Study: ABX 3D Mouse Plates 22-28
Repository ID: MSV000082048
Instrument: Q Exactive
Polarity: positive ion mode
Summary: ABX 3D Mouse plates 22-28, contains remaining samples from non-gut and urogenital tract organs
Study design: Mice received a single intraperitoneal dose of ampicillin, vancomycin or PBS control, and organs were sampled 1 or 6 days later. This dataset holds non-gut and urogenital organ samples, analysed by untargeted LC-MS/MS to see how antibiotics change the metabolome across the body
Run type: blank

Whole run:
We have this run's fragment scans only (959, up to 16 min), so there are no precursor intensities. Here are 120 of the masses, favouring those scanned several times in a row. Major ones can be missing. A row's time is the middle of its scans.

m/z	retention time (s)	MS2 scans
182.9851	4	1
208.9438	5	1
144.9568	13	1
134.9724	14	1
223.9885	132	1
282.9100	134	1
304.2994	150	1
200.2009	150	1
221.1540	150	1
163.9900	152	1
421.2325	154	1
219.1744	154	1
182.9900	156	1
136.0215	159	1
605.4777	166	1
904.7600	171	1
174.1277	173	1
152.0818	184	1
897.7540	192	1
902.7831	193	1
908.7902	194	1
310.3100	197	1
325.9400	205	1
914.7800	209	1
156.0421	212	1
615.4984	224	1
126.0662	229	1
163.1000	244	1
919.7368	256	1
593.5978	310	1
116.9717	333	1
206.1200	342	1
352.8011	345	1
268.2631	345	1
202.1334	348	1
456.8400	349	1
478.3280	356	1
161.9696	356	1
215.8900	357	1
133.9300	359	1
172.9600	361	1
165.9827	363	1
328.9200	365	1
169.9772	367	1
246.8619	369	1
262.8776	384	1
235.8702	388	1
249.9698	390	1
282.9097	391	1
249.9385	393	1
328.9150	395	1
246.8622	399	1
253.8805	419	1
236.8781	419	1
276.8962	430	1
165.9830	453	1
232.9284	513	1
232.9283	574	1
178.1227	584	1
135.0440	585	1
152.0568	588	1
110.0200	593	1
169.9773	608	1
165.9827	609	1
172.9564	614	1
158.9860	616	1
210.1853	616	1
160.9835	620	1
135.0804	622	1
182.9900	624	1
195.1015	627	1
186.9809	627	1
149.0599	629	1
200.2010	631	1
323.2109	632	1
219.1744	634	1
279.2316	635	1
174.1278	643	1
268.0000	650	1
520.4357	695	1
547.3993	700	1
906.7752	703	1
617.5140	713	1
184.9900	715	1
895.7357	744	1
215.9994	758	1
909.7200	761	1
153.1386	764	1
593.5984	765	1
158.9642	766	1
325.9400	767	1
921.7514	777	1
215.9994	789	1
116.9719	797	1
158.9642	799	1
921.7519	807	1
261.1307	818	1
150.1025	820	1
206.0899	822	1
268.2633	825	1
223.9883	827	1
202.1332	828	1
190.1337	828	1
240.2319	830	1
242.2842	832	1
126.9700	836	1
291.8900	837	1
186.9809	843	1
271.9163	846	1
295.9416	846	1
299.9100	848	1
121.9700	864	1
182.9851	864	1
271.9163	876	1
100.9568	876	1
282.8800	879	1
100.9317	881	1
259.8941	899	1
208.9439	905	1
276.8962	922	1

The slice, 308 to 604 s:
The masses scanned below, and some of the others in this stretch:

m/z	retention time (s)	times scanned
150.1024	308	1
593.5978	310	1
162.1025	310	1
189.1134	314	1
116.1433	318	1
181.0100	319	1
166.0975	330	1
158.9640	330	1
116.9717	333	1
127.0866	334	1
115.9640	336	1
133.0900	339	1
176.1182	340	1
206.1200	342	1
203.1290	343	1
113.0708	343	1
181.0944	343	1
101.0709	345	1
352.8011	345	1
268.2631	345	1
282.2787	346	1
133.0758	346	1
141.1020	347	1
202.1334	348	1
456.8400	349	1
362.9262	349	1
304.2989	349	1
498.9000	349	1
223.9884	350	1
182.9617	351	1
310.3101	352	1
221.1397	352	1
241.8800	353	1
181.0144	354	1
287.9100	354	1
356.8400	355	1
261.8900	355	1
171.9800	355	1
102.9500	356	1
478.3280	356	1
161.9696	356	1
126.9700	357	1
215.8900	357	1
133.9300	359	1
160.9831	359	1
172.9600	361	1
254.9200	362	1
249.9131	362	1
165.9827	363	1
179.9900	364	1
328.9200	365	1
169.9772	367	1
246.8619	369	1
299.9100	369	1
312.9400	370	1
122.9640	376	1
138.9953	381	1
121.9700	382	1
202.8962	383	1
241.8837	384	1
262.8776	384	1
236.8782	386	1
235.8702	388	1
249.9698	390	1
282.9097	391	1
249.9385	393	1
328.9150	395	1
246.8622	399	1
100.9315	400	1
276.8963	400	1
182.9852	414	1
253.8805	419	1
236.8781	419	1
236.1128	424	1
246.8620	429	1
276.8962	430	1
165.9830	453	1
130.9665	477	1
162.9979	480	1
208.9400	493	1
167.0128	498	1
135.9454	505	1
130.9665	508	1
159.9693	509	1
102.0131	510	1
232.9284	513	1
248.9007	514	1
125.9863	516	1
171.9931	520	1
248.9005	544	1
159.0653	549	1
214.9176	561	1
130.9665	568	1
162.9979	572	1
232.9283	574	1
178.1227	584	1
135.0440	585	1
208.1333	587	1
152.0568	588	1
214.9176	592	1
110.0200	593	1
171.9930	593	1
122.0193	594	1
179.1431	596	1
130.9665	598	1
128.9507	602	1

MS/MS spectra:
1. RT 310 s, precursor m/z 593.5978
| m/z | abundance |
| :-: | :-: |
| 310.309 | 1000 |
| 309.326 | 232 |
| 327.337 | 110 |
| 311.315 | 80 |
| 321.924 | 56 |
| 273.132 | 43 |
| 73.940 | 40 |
[M+H]+ of C38H76N2O2; a weak lead is CCCCCCCCCCCCCCCCCC(=O)NCCNC(=O)CCCCCCCCCCCCCCCCC or something close to it. Estimated probability 0.52. Likely class: Fatty Acyls.
Possible structures for C38H76N2O2 [M+H]+ (probability):
  0.44 CCCCCCCCCCCCCCCCCC(=O)NCCNC(=O)CCCCCCCCCCCCCCCCC
  0.56 none of these
Annotated peaks:
  309.326 C20H41N2+
  310.309 C20H40NO+
  327.337 C20H43N2O+

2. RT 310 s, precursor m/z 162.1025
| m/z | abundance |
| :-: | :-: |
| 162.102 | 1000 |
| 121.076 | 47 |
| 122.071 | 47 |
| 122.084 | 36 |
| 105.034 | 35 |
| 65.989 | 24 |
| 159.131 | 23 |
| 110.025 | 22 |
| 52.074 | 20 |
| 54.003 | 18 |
Tentative composition C9H12N3+.

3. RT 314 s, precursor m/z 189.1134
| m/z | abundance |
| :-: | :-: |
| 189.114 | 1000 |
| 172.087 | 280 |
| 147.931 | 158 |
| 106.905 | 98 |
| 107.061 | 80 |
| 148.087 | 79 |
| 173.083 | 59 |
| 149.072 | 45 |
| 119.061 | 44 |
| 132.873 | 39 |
Ion C10H13N4+, likely [M+H]+ of C10H12N4; structure open. Estimated probability 0.74.
Possible structures for C10H12N4 [M+H]+ (probability):
  0.35 2,5,7-trimethylpyrido[2,3-d]pyrimidin-4-amine, Cc1cc(C)c2c(N)nc(C)nc2n1
  0.09 2,4,5,7-tetramethylpyrimido[4,5-d]pyrimidine, Cc1nc(C)c2c(C)nc(C)nc2n1
  0.06 2,4,6,7-tetramethylpteridine, Cc1nc(C)c2nc(C)c(C)nc2n1
  0.50 none of these
Annotated peaks:
  107.061 C6H7N2+ (loss of C4H6N2)
  119.061 C7H7N2+ (loss of C3H6N2)
  148.087 C8H10N3+ (loss of C2H3N)
  172.087 C10H10N3+ (loss of NH3)
  173.083 C9H9N4+ (loss of CH4)
  189.114 C10H13N4+ precursor

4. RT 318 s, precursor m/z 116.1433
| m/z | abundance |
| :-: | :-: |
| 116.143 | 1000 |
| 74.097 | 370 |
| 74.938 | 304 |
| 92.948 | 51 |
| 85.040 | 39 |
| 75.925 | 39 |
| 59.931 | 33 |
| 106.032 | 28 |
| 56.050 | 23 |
Ion C7H18N+, likely [M+H]+ of C7H17N; structure open.

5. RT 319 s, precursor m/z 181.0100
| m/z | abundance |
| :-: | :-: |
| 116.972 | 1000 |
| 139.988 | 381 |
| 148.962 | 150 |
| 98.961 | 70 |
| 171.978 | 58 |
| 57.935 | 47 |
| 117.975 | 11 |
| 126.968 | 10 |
Likely inorganic or metal-containing ion. Estimated probability 0.80.

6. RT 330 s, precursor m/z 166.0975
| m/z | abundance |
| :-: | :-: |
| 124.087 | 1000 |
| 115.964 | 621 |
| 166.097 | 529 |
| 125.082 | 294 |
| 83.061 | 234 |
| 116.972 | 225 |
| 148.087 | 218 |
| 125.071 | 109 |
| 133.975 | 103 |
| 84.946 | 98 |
Ion C8H12N3O+, likely [M+H]+ of C8H11N3O; structure open. Estimated probability 0.78.
Annotated peaks:
  83.061 C4H7N2+ (loss of C4H5NO)
  124.087 C6H10N3+ (loss of C2H2O)
  125.071 C6H9N2O+ (loss of C2H3N)
  148.087 C8H10N3+ (loss of H2O)
  166.097 C8H12N3O+ precursor

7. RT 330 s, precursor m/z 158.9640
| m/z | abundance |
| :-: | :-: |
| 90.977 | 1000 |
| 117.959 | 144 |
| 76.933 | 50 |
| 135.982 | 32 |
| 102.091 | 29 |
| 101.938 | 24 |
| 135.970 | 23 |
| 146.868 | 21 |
Likely salt cluster ion. Estimated probability 0.80.

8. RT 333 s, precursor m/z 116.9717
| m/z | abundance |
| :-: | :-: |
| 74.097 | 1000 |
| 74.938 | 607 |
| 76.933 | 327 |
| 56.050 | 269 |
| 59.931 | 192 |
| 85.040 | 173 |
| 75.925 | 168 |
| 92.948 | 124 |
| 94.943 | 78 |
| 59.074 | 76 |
Likely inorganic or metal-containing ion. Estimated probability 0.80.

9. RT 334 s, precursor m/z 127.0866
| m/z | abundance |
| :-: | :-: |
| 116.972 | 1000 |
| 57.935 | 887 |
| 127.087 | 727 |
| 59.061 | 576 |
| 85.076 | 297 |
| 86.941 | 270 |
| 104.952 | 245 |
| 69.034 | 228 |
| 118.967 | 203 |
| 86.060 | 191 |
Ion C6H11N2O+, likely [M+H]+ of C6H10N2O; structure open.

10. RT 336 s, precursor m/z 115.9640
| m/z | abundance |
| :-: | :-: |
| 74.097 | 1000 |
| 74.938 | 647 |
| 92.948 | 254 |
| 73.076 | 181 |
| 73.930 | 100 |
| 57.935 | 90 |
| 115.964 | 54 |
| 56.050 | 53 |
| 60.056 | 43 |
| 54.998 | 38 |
Likely inorganic or metal-containing ion. Estimated probability 0.80.

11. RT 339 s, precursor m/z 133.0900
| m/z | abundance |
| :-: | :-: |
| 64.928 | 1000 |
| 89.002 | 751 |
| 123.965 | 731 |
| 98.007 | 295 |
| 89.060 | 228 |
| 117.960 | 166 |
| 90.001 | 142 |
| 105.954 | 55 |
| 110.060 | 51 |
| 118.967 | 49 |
Not annotated.

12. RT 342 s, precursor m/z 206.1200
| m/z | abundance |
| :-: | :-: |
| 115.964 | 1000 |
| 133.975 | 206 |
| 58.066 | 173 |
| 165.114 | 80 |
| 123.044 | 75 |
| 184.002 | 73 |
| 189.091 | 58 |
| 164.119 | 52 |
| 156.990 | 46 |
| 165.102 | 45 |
No confident match or formula.

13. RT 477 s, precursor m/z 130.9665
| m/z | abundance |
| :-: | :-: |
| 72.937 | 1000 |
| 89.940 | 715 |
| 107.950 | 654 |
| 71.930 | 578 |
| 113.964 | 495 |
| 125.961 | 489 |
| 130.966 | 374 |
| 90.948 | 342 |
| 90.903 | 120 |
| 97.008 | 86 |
Likely inorganic or metal-containing ion. Estimated probability 0.80.

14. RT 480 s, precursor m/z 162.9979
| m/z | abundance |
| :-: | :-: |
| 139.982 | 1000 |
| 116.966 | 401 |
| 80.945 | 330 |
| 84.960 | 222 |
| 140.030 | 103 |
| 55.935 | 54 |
Likely inorganic or metal-containing ion. Estimated probability 0.80.

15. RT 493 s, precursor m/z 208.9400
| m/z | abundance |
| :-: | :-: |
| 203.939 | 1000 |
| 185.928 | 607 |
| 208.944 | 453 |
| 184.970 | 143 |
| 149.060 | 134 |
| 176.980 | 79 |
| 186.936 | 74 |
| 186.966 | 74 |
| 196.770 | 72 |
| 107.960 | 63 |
Likely inorganic or metal-containing ion. Estimated probability 0.80.

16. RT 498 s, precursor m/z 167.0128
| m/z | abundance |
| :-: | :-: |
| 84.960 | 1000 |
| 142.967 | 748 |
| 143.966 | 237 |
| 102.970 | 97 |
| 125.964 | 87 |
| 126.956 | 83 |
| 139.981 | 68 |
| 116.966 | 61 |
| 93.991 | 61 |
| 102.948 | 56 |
Likely inorganic or metal-containing ion. Estimated probability 0.80.

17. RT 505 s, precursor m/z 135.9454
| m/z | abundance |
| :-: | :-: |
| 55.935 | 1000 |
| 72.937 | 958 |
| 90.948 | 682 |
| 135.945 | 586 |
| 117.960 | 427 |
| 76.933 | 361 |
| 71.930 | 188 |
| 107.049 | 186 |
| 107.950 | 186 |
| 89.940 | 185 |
Likely inorganic or metal-containing ion. Estimated probability 0.80.

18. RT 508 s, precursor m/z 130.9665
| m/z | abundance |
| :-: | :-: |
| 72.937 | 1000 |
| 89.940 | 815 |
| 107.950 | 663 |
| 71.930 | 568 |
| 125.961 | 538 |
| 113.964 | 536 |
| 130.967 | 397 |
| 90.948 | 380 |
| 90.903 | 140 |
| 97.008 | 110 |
Likely inorganic or metal-containing ion. Estimated probability 0.80.

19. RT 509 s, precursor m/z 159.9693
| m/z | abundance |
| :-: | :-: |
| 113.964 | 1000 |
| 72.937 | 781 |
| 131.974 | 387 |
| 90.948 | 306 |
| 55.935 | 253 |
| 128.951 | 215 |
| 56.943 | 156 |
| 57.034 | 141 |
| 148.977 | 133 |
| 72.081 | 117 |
Likely inorganic or metal-containing ion. Estimated probability 0.80.

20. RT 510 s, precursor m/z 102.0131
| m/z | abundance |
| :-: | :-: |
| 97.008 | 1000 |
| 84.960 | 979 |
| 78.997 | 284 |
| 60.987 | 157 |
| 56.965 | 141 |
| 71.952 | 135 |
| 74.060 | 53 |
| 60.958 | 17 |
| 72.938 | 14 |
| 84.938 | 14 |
Likely inorganic or metal-containing ion. Estimated probability 0.80.

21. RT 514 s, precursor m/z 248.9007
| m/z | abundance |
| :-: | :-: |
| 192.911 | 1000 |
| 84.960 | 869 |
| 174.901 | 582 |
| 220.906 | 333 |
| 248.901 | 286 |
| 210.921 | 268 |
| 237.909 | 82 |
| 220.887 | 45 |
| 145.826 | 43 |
Likely inorganic or metal-containing ion. Estimated probability 0.80.

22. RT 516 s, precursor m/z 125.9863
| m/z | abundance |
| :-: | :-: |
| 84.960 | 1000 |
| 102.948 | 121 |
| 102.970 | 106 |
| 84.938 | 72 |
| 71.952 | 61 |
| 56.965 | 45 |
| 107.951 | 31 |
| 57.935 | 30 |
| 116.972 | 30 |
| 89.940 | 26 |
Likely inorganic or metal-containing ion. Estimated probability 0.80.

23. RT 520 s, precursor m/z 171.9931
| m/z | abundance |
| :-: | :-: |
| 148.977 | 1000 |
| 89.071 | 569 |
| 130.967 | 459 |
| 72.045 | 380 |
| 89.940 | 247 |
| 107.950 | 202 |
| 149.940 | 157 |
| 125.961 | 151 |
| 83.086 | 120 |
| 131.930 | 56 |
Likely inorganic or metal-containing ion. Estimated probability 0.80.

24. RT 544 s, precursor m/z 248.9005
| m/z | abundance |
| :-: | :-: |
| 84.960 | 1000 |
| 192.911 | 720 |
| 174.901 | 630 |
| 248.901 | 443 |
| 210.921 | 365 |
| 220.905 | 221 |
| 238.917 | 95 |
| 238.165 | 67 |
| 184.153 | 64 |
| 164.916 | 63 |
Likely inorganic or metal-containing ion. Estimated probability 0.80.

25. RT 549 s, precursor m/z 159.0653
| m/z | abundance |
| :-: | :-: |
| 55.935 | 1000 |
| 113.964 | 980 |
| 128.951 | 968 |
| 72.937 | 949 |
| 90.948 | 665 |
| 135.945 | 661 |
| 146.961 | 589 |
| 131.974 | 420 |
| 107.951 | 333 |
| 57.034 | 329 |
Tentative composition C7H11O4+. This spectrum alone may not be enough to confirm it. Much of the strong signal is not assigned to this ion.

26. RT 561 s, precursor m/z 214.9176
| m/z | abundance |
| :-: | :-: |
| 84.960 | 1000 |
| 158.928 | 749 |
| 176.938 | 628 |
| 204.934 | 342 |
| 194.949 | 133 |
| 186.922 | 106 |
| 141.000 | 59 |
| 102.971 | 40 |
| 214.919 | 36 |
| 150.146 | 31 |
Likely inorganic or metal-containing ion. Estimated probability 0.80.

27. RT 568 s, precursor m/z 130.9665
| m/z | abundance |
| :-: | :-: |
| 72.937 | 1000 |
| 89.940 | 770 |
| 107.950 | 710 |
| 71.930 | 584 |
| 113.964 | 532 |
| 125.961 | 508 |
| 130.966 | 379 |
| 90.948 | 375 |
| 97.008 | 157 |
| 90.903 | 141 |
Likely iron adduct ion: FeC2H5NO2+. Estimated probability 0.97.

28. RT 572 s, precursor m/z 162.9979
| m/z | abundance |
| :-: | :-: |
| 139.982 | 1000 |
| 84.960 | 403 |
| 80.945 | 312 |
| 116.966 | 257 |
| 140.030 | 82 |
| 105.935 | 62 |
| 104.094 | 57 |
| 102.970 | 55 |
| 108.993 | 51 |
Likely inorganic or metal-containing ion. Estimated probability 0.80.

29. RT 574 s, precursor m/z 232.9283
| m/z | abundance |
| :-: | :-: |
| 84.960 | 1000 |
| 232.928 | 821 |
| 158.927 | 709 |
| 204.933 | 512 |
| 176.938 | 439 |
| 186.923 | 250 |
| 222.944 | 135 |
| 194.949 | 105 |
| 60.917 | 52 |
Likely inorganic or metal-containing ion. Estimated probability 0.80.

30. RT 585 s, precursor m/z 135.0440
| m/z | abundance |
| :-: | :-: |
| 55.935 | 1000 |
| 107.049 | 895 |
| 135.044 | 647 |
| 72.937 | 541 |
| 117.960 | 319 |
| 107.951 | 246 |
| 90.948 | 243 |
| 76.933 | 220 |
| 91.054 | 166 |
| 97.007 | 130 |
Tentative composition C8H7O2+. Much of the strong signal is not assigned to this ion.

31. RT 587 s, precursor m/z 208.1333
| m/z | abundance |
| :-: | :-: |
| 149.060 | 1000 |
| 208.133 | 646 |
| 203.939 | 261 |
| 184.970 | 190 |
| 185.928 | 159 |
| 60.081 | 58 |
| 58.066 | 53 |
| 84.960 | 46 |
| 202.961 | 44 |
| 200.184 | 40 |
Tentative composition C12H18NO2+. Estimated probability 0.89.
Possible structures for C12H18NO2 [M]+ (probability):
  0.10 Benzoylcholine, C[N+](C)(C)CCOC(=O)c1ccccc1
  0.90 none of these
Annotated peaks:
  58.066 C3H8N+
  60.081 C3H10N+
  149.060 C9H9O2+ (loss of C3H9N)
  208.133 C12H18NO2+ precursor

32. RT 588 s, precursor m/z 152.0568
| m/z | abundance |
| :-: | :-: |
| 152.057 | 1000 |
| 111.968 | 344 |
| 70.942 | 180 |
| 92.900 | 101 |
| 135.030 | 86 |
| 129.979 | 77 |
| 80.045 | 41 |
Likely inorganic or metal-containing ion. Estimated probability 0.80.

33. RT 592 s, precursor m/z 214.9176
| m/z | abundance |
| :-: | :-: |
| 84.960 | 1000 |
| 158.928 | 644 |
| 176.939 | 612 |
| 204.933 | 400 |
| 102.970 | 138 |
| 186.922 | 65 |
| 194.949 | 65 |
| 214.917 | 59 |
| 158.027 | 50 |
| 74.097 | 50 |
Likely inorganic or metal-containing ion. Estimated probability 0.80.

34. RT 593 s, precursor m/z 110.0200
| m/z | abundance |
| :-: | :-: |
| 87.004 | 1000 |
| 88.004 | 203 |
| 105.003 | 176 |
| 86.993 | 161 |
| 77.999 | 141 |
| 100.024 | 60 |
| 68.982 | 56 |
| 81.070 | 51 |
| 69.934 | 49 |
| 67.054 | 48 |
Likely inorganic or metal-containing ion. Estimated probability 0.91.

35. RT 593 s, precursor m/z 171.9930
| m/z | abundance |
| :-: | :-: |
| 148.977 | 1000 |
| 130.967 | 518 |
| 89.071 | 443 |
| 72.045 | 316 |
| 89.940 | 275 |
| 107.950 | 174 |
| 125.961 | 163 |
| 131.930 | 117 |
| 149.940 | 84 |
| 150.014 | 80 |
Likely inorganic or metal-containing ion. Estimated probability 0.80.

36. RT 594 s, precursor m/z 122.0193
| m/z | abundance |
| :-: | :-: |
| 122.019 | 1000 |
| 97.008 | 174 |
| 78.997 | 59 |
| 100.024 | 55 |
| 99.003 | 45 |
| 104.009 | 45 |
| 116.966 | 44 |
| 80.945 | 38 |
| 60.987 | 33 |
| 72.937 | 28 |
Neutral losses: H2O to 104.009.

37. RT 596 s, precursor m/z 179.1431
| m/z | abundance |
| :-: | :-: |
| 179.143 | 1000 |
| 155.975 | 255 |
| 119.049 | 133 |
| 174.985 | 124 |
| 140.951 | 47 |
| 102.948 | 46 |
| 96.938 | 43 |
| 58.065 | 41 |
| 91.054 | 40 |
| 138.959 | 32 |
Tentative composition C12H19O+. This spectrum alone may not be enough to confirm it.

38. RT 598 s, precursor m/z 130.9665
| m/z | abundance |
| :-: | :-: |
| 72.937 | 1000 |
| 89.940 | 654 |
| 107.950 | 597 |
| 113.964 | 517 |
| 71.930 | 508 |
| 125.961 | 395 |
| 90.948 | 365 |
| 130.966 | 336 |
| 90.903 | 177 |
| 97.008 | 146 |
Likely inorganic or metal-containing ion. Estimated probability 0.80.

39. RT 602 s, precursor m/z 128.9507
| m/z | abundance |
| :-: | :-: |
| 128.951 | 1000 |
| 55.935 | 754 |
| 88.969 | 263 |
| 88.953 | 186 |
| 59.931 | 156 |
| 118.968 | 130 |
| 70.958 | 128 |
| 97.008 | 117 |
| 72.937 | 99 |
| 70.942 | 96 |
Likely inorganic or metal-containing ion. Estimated probability 0.80.

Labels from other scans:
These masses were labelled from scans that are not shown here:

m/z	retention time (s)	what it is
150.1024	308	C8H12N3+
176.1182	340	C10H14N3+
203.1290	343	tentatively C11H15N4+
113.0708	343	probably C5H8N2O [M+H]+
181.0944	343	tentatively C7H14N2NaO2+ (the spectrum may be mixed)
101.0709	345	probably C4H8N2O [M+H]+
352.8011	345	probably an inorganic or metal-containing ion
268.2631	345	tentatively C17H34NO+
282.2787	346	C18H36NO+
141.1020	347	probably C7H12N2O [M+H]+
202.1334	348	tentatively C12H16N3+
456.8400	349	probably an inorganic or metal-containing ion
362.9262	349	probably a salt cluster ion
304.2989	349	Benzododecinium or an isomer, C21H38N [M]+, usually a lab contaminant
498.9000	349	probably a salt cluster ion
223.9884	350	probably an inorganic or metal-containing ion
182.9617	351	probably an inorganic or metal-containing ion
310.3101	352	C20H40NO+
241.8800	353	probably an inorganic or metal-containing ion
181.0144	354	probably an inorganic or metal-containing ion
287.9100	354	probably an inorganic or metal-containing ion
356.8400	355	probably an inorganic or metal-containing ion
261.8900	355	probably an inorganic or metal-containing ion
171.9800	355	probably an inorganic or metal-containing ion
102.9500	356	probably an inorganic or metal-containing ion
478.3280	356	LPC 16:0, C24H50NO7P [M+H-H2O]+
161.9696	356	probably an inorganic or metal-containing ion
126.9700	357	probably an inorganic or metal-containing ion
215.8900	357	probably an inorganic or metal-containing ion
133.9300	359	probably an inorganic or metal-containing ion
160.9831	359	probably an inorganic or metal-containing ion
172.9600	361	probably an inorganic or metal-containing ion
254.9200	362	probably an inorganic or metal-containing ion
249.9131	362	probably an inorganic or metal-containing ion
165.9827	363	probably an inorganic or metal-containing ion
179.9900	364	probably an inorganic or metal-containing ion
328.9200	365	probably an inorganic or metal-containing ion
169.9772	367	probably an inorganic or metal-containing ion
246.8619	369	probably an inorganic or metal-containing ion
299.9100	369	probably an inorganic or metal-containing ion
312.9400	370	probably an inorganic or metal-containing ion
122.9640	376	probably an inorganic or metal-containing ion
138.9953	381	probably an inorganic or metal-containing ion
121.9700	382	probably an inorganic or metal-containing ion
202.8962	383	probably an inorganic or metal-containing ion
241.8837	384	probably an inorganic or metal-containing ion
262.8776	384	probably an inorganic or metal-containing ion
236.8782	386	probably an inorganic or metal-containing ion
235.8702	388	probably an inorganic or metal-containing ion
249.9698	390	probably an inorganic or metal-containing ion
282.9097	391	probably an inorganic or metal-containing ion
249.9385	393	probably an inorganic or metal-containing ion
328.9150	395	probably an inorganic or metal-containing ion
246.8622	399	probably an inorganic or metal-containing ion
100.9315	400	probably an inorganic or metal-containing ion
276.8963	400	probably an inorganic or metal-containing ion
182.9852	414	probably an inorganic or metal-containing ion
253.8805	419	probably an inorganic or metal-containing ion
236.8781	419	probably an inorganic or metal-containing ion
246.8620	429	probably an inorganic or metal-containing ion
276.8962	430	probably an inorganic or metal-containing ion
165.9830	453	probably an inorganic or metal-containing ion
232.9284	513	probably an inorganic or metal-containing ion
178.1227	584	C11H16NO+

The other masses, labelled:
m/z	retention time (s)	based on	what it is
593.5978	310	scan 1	tentatively CCCCCCCCCCCCCCCCCC(=O)NCCNC(=O)CCCCCCCCCCCCCCCCC or an isomer, C38H76N2O2 [M+H]+, usually a lab contaminant
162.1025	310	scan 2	tentatively C9H12N3+
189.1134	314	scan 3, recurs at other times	probably C10H12N4 [M+H]+ (perhaps background, or a peak's tail)
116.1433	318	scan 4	probably C7H17N [M+H]+
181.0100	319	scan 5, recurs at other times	probably an inorganic or metal-containing ion (perhaps background, or a peak's tail)
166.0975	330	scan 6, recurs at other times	probably C8H11N3O [M+H]+ (perhaps background, or a peak's tail)
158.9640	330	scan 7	probably a salt cluster ion
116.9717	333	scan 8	probably an inorganic or metal-containing ion
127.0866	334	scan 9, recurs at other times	probably C6H10N2O [M+H]+ (perhaps background, or a peak's tail)
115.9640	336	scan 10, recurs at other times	probably an inorganic or metal-containing ion (perhaps background, or a peak's tail)
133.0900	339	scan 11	unassigned
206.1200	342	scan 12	unassigned
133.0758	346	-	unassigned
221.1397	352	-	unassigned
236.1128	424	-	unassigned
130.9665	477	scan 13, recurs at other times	probably an inorganic or metal-containing ion (perhaps background, or a peak's tail)
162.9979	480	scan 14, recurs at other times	probably an inorganic or metal-containing ion (perhaps background, or a peak's tail)
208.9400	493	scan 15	probably an inorganic or metal-containing ion
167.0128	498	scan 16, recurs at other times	probably an inorganic or metal-containing ion (perhaps background, or a peak's tail)
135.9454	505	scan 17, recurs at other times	probably an inorganic or metal-containing ion (perhaps background, or a peak's tail)
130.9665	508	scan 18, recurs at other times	probably an inorganic or metal-containing ion (perhaps background, or a peak's tail)
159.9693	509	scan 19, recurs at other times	probably an inorganic or metal-containing ion (perhaps background, or a peak's tail)
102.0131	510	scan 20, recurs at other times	probably an inorganic or metal-containing ion (perhaps background, or a peak's tail)
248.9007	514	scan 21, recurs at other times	probably an inorganic or metal-containing ion (perhaps background, or a peak's tail)
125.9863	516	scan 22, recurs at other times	probably an inorganic or metal-containing ion (perhaps background, or a peak's tail)
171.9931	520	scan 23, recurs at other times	probably an inorganic or metal-containing ion (perhaps background, or a peak's tail)
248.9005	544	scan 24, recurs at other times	probably an inorganic or metal-containing ion (perhaps background, or a peak's tail)
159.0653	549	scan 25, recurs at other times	tentatively C7H11O4+ (the spectrum may be mixed) (perhaps background, or a peak's tail)
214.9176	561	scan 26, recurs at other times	probably an inorganic or metal-containing ion (perhaps background, or a peak's tail)
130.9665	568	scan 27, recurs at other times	probably an iron adduct ion (perhaps background, or a peak's tail)
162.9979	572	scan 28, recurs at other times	probably an inorganic or metal-containing ion (perhaps background, or a peak's tail)
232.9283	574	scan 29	probably an inorganic or metal-containing ion
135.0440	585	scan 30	tentatively C8H7O2+ (the spectrum may be mixed)
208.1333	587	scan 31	tentatively C12H18NO2+
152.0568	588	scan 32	probably an inorganic or metal-containing ion
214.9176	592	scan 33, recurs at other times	probably an inorganic or metal-containing ion (perhaps background, or a peak's tail)
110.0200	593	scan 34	probably an inorganic or metal-containing ion
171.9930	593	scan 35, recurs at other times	probably an inorganic or metal-containing ion (perhaps background, or a peak's tail)
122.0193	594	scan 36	unassigned
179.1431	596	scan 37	tentatively C12H19O+
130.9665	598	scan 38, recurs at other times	probably an inorganic or metal-containing ion (perhaps background, or a peak's tail)
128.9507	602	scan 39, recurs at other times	probably an inorganic or metal-containing ion (perhaps background, or a peak's tail)